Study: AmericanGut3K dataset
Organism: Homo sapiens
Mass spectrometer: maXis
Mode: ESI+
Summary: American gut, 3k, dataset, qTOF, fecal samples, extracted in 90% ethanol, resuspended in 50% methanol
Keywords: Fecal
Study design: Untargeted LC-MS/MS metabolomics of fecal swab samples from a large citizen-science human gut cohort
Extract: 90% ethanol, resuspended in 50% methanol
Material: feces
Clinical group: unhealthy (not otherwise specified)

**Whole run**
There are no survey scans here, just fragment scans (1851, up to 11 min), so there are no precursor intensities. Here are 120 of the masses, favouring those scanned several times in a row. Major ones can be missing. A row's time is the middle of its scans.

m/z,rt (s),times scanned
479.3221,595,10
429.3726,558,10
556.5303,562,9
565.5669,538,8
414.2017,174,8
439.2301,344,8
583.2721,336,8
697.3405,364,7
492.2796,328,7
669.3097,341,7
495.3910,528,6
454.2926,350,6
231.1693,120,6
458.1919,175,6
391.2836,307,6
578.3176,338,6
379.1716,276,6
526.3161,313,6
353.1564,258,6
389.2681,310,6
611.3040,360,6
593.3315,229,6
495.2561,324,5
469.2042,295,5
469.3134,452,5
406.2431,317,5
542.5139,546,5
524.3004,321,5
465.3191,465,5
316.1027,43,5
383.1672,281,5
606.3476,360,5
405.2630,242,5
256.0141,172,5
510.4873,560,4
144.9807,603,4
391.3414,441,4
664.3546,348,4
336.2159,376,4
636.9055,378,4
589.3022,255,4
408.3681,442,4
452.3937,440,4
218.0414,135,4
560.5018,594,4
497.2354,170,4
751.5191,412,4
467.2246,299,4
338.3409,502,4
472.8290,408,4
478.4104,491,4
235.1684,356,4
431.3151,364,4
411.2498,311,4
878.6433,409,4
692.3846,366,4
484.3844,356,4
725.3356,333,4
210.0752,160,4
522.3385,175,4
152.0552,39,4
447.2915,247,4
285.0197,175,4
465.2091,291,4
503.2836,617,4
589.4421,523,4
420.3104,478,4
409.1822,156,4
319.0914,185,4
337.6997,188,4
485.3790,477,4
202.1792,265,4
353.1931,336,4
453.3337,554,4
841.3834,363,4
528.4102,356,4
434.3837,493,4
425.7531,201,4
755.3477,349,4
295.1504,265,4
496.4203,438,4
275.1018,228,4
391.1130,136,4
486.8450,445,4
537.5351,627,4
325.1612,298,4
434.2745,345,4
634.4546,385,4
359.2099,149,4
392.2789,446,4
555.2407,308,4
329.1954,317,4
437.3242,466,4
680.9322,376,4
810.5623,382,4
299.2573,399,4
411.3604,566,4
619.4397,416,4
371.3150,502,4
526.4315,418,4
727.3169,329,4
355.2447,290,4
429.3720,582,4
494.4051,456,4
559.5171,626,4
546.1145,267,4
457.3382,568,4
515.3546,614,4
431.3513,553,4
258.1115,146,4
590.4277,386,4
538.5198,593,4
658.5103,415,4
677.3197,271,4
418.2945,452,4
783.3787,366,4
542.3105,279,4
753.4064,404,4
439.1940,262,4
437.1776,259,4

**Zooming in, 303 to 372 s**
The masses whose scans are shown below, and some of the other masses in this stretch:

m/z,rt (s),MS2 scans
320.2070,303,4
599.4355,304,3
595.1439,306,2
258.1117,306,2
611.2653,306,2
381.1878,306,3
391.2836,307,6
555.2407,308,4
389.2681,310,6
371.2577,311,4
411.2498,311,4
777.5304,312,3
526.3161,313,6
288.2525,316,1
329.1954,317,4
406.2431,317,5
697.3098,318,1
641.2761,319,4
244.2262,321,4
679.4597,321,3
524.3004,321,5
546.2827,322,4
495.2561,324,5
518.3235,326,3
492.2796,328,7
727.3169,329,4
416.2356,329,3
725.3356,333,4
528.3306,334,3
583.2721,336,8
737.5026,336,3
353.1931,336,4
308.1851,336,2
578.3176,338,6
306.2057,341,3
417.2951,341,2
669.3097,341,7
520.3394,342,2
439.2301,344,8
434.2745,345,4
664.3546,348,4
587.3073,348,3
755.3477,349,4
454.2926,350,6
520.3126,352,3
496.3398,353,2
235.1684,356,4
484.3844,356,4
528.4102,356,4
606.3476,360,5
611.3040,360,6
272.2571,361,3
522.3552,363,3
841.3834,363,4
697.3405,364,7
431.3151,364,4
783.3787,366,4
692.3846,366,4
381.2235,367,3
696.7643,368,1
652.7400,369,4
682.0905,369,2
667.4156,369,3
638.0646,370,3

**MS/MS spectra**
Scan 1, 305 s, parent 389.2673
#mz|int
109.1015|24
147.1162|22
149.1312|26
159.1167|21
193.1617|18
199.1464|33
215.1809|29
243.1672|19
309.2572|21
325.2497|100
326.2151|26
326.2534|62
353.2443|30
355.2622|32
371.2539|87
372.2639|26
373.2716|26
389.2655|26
Composition C24H37O4+; not identified further. Estimated probability 0.99.
Structure candidates for C24H36O4 [M+H]+, most likely first: 3,12-Diketocholanic acid, CC(CCC(=O)O)C1CCC2C3CCC4CC(=O)CCC4(C)C3CC(=O)C12C 0.10; 3,11-Dioxo-5beta-cholan-24-oic Acid, CC(CCC(=O)O)C1CCC2C3CCC4CC(=O)CCC4(C)C3C(=O)CC12C 0.04; not listed 0.86

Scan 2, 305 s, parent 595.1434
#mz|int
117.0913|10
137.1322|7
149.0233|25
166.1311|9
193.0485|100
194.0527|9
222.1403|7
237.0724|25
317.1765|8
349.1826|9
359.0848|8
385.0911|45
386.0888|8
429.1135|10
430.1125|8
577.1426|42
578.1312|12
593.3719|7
C30H27O13+; most likely C30H26O13 as [M+H]+. No structure assigned. Estimated probability 0.80.
Structure candidates for C30H26O13 [M+H]+, most likely first: O=C(O)c1ccc(C(=O)OCCOC(=O)c2ccc(C(=O)OCCOC(=O)c3ccc(C(=O)OCCO)cc3)cc2)cc1 0.44; O=C(O)c1ccc(C(=O)OCCOCCOCCOC(=O)c2ccc(C(=O)OC(=O)c3cccc(C(=O)O)c3)cc2)cc1 0.09; not listed 0.47

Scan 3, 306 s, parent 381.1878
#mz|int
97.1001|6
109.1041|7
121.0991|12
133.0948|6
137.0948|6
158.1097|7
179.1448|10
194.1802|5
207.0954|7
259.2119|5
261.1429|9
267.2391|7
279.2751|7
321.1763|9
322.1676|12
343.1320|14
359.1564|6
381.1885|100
Best ion formula, uncertain: C18H30NaO7+. A better scan would help confirm this.

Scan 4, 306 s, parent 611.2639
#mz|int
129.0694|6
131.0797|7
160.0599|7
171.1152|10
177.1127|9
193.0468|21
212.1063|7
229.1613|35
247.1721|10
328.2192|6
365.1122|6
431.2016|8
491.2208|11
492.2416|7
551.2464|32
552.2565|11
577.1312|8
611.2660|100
Best ion formula, uncertain: C28H44NaO13+. A better scan would help confirm this.

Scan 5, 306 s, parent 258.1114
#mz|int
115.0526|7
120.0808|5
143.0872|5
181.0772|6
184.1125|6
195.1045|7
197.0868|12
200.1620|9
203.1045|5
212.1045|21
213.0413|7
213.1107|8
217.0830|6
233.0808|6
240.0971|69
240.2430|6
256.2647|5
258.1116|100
Neutral losses: CH2O2 to 212.1045. Best ion formula, uncertain: C15H16NO3+.

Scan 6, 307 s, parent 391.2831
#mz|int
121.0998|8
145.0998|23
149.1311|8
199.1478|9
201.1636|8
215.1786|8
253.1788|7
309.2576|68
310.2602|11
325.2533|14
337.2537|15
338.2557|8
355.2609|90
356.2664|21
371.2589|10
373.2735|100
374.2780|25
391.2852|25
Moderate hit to 12-Ketolithocholic acid, CC(CCC(=O)O)C1CCC2C3CCC4CC(O)CCC4(C)C3CC(=O)C12C; C24H38O4 as [M+H]+. The formula is firmer than the structure.

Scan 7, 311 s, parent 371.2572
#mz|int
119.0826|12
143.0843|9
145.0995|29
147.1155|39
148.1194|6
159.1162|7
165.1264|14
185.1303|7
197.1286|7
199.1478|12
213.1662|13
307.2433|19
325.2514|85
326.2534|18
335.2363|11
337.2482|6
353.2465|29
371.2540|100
Composition C24H35O3+; not identified further. May be an in-source fragment. Estimated probability 1.00.

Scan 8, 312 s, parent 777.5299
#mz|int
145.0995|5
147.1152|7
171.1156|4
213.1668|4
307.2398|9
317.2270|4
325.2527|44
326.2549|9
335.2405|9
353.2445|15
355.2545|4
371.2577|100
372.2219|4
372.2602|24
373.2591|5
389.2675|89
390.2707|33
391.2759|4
Composition C48H73O8+; not identified further. Estimated probability 1.00.

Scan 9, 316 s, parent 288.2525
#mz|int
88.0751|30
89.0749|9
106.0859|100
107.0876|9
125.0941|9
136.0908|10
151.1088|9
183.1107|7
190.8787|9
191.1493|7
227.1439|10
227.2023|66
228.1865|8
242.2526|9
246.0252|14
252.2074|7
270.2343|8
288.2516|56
Lauryl diethanolamide, CCCCCCCCCCCC(=O)N(CCO)CCO or a close isomer (C16H33NO3, [M+H]+). Estimated probability 0.93.
Structure candidates for C16H33NO3 [M+H]+, most likely first: Lauryl diethanolamide, CCCCCCCCCCCC(=O)N(CCO)CCO 0.43; not listed 0.57

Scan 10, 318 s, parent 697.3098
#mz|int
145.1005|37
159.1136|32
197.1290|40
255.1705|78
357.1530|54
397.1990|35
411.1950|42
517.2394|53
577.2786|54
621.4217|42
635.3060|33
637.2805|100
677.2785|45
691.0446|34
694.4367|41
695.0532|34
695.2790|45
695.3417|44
Low-mass fragments fit 145.1005 C11H13+. No formula scored well. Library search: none.

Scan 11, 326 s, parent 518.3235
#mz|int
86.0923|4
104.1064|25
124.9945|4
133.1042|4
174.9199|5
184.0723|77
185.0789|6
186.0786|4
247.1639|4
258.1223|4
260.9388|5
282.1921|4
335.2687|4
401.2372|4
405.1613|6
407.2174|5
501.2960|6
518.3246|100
[M+H]+ of LPC 18:3, C26H48NO7P (rule-based lipid annotation). The chain is known only by its carbons and double bonds.

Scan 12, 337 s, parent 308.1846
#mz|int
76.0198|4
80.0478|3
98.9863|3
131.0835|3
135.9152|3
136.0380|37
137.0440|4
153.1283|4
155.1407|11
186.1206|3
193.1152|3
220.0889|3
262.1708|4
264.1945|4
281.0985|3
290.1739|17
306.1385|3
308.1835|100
Neutral losses: H2O to 290.1739, CO2 to 264.1945. C17H26NO4+; most likely C17H25NO4 as [M+H]+. No structure assigned. Estimated probability 0.72.
Structure candidates for C17H25NO4 [M+H]+, most likely first: 5-(decanoylamino)-2-hydroxybenzoic acid, CCCCCCCCCC(=O)Nc1ccc(O)c(C(=O)O)c1 0.17; 4-(decanoylamino)-2-hydroxybenzoic acid, CCCCCCCCCC(=O)Nc1ccc(C(=O)O)c(O)c1 0.03; not listed 0.80

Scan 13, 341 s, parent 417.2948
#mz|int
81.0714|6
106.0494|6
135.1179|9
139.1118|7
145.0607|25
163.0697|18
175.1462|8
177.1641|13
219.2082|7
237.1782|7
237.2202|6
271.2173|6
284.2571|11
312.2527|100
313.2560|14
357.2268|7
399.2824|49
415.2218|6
Neutral losses: H2O to 399.2824. Best ion formula, uncertain: C21H41N2O6+. Estimated probability 0.53.

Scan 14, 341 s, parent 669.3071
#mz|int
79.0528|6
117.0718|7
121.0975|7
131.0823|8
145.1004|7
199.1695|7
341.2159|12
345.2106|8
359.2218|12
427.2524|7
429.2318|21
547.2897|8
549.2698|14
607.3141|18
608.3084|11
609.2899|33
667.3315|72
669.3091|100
Best ion formula, uncertain: C31H50NaO14+. A better scan would help confirm this.

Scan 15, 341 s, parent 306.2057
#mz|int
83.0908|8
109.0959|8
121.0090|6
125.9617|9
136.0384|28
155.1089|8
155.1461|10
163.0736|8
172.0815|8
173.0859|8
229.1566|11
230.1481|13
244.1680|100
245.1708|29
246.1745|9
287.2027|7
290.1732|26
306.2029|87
[M+H]+ of C18H27NO3, probably Droxypropine, CCC(=O)C1(c2ccccc2)CCN(CCOCCO)CC1. Estimated probability 0.72.
Structure candidates for C18H27NO3 [M+H]+, most likely first: Droxypropine, CCC(=O)C1(c2ccccc2)CCN(CCOCCO)CC1 0.72; not listed 0.28

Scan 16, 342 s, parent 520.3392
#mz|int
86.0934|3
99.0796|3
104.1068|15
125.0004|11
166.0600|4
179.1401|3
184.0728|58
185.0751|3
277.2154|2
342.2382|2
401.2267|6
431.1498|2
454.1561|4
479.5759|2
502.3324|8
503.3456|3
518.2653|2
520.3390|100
lysophosphatidylcholine; LPC 18:2; C26H50NO7P; [M+H]+.

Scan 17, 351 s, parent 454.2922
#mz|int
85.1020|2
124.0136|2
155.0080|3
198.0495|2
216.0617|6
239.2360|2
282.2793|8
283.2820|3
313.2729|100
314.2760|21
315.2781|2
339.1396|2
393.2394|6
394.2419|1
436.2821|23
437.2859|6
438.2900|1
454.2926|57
Fragments are those of a lysophosphatidylethanolamine. Mass fits LPE 16:0, C21H44NO7P, as [M+H]+.

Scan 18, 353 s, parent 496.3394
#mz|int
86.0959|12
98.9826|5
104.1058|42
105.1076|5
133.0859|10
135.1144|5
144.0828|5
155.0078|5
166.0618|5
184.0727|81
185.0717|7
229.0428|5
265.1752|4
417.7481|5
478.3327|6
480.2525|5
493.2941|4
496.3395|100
lysophosphatidylcholine; LPC 16:0; C24H50NO7P; [M+H]+. The spectrum gives chain length, not branching or attachment site.

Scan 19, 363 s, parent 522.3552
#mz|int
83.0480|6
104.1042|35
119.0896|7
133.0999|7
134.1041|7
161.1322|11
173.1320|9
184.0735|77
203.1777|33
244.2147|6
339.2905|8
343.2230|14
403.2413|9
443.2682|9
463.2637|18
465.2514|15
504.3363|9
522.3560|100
Composition C26H53NO7P+; not identified further. Estimated probability 0.98. Class: Glycerophospholipids.

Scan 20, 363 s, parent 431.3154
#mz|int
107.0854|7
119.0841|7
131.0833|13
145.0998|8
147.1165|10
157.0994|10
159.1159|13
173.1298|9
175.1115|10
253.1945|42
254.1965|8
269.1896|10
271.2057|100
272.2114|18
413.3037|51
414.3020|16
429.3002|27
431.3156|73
Composition C27H43O4+; not identified further. Estimated probability 1.00.

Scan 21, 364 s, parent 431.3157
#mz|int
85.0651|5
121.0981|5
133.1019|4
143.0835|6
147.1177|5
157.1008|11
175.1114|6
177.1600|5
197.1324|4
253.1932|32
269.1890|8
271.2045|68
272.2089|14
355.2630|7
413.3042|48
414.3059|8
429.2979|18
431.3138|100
Composition C27H43O4+; not identified further. Estimated probability 1.00.

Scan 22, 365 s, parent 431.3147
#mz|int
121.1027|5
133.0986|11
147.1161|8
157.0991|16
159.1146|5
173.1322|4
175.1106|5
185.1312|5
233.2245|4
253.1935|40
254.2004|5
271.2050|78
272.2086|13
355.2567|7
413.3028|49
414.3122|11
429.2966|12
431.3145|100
Composition C27H43O4+; not identified further. Estimated probability 1.00.

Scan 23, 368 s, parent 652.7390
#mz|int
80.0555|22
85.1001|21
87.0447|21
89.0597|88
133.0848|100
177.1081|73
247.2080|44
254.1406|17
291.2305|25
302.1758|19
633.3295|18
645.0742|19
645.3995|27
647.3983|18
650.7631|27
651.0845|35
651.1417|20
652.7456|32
Low-mass fragments fit 89.0597 C4H9O2+, 85.1001 C6H13+. Commonly read as 89.0597 (polyethylene glycol unit), though other structures fit. No formula scored well. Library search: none.

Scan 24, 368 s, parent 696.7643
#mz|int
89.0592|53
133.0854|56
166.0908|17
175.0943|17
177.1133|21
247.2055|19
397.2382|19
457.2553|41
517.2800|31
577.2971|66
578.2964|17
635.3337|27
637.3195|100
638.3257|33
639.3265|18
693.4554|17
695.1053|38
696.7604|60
Low-mass fragments fit 89.0592 C4H9O2+. Commonly read as 89.0592 (polyethylene glycol unit), though other structures fit. No formula scored well. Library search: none.

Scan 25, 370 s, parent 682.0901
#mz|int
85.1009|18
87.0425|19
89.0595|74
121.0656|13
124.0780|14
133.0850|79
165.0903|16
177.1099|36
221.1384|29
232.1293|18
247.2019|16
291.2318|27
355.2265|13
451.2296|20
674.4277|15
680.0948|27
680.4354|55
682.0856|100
Low-mass fragments fit 89.0595 C4H9O2+, 85.1009 C6H13+. Commonly read as 89.0595 (polyethylene glycol unit), though other structures fit. No formula scored well. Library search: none.

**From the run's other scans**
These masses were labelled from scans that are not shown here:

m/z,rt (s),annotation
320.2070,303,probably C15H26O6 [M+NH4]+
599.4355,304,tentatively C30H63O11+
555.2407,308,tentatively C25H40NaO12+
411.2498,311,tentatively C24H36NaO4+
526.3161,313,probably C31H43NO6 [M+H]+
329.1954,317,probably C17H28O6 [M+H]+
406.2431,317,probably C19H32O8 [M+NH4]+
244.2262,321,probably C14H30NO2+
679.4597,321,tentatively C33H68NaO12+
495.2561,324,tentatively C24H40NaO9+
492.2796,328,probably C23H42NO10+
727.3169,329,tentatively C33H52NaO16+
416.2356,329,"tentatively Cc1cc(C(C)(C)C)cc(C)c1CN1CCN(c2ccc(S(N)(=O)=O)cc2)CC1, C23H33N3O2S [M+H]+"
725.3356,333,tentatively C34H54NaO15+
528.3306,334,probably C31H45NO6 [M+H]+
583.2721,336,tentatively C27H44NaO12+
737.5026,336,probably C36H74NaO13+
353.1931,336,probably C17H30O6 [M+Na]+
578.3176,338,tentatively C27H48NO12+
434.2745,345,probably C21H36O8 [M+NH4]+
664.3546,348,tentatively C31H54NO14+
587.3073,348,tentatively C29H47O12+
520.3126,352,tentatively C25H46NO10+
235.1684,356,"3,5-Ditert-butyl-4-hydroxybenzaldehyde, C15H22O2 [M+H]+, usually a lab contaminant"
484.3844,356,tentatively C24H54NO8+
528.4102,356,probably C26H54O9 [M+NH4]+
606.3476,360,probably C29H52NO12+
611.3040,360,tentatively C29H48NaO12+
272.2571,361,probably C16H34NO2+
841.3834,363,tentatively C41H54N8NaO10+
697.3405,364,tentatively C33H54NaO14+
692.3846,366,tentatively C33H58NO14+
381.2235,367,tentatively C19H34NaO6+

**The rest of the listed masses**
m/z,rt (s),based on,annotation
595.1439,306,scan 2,probably C30H26O13 [M+H]+
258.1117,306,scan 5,tentatively C15H16NO3+
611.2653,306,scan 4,tentatively C28H44NaO13+
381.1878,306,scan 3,tentatively C18H30NaO7+
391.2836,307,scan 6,"tentatively 12-Ketolithocholic acid or an isomer, C24H38O4 [M+H]+"
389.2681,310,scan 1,C24H37O4+
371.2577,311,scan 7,C24H35O3+
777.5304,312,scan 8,C48H73O8+
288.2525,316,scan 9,"Lauryl diethanolamide or an isomer, C16H33NO3 [M+H]+, usually a lab contaminant"
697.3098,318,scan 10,unlabelled
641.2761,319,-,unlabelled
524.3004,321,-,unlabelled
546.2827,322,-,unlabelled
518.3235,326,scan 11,"LPC 18:3, C26H48NO7P [M+H]+"
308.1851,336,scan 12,probably C17H25NO4 [M+H]+
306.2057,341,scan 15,"likely Droxypropine, C18H27NO3 [M+H]+"
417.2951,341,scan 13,tentatively C21H41N2O6+
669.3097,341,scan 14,tentatively C31H50NaO14+
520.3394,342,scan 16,"LPC 18:2, C26H50NO7P [M+H]+"
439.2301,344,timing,probably [M+Na]+ of the molecule that gives 434.2745 (C21H36O8)
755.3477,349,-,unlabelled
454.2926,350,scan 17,"LPE 16:0, C21H44NO7P [M+H]+"
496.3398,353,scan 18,"LPC 16:0, C24H50NO7P [M+H]+"
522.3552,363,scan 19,C26H53NO7P+
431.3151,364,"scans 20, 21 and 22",C27H43O4+
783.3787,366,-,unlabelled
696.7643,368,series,"probably a PEG-type polymer or detergent, in a series with steps of C2H4O"
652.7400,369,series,"probably a PEG-type polymer or detergent, in a series with steps of C2H4O"
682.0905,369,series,"probably a PEG-type polymer or detergent, in a series with steps of C2H4O"
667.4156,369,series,"probably a PEG-type polymer or detergent, in a series with steps of C2H4O"
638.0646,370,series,"probably a PEG-type polymer or detergent, in a series with steps of C2H4O"

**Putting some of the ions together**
- At 345 s, 2 masses probably come from one molecule, C21H36O8: 434.2745 [M+NH4]+ and 439.2301 [M+Na]+.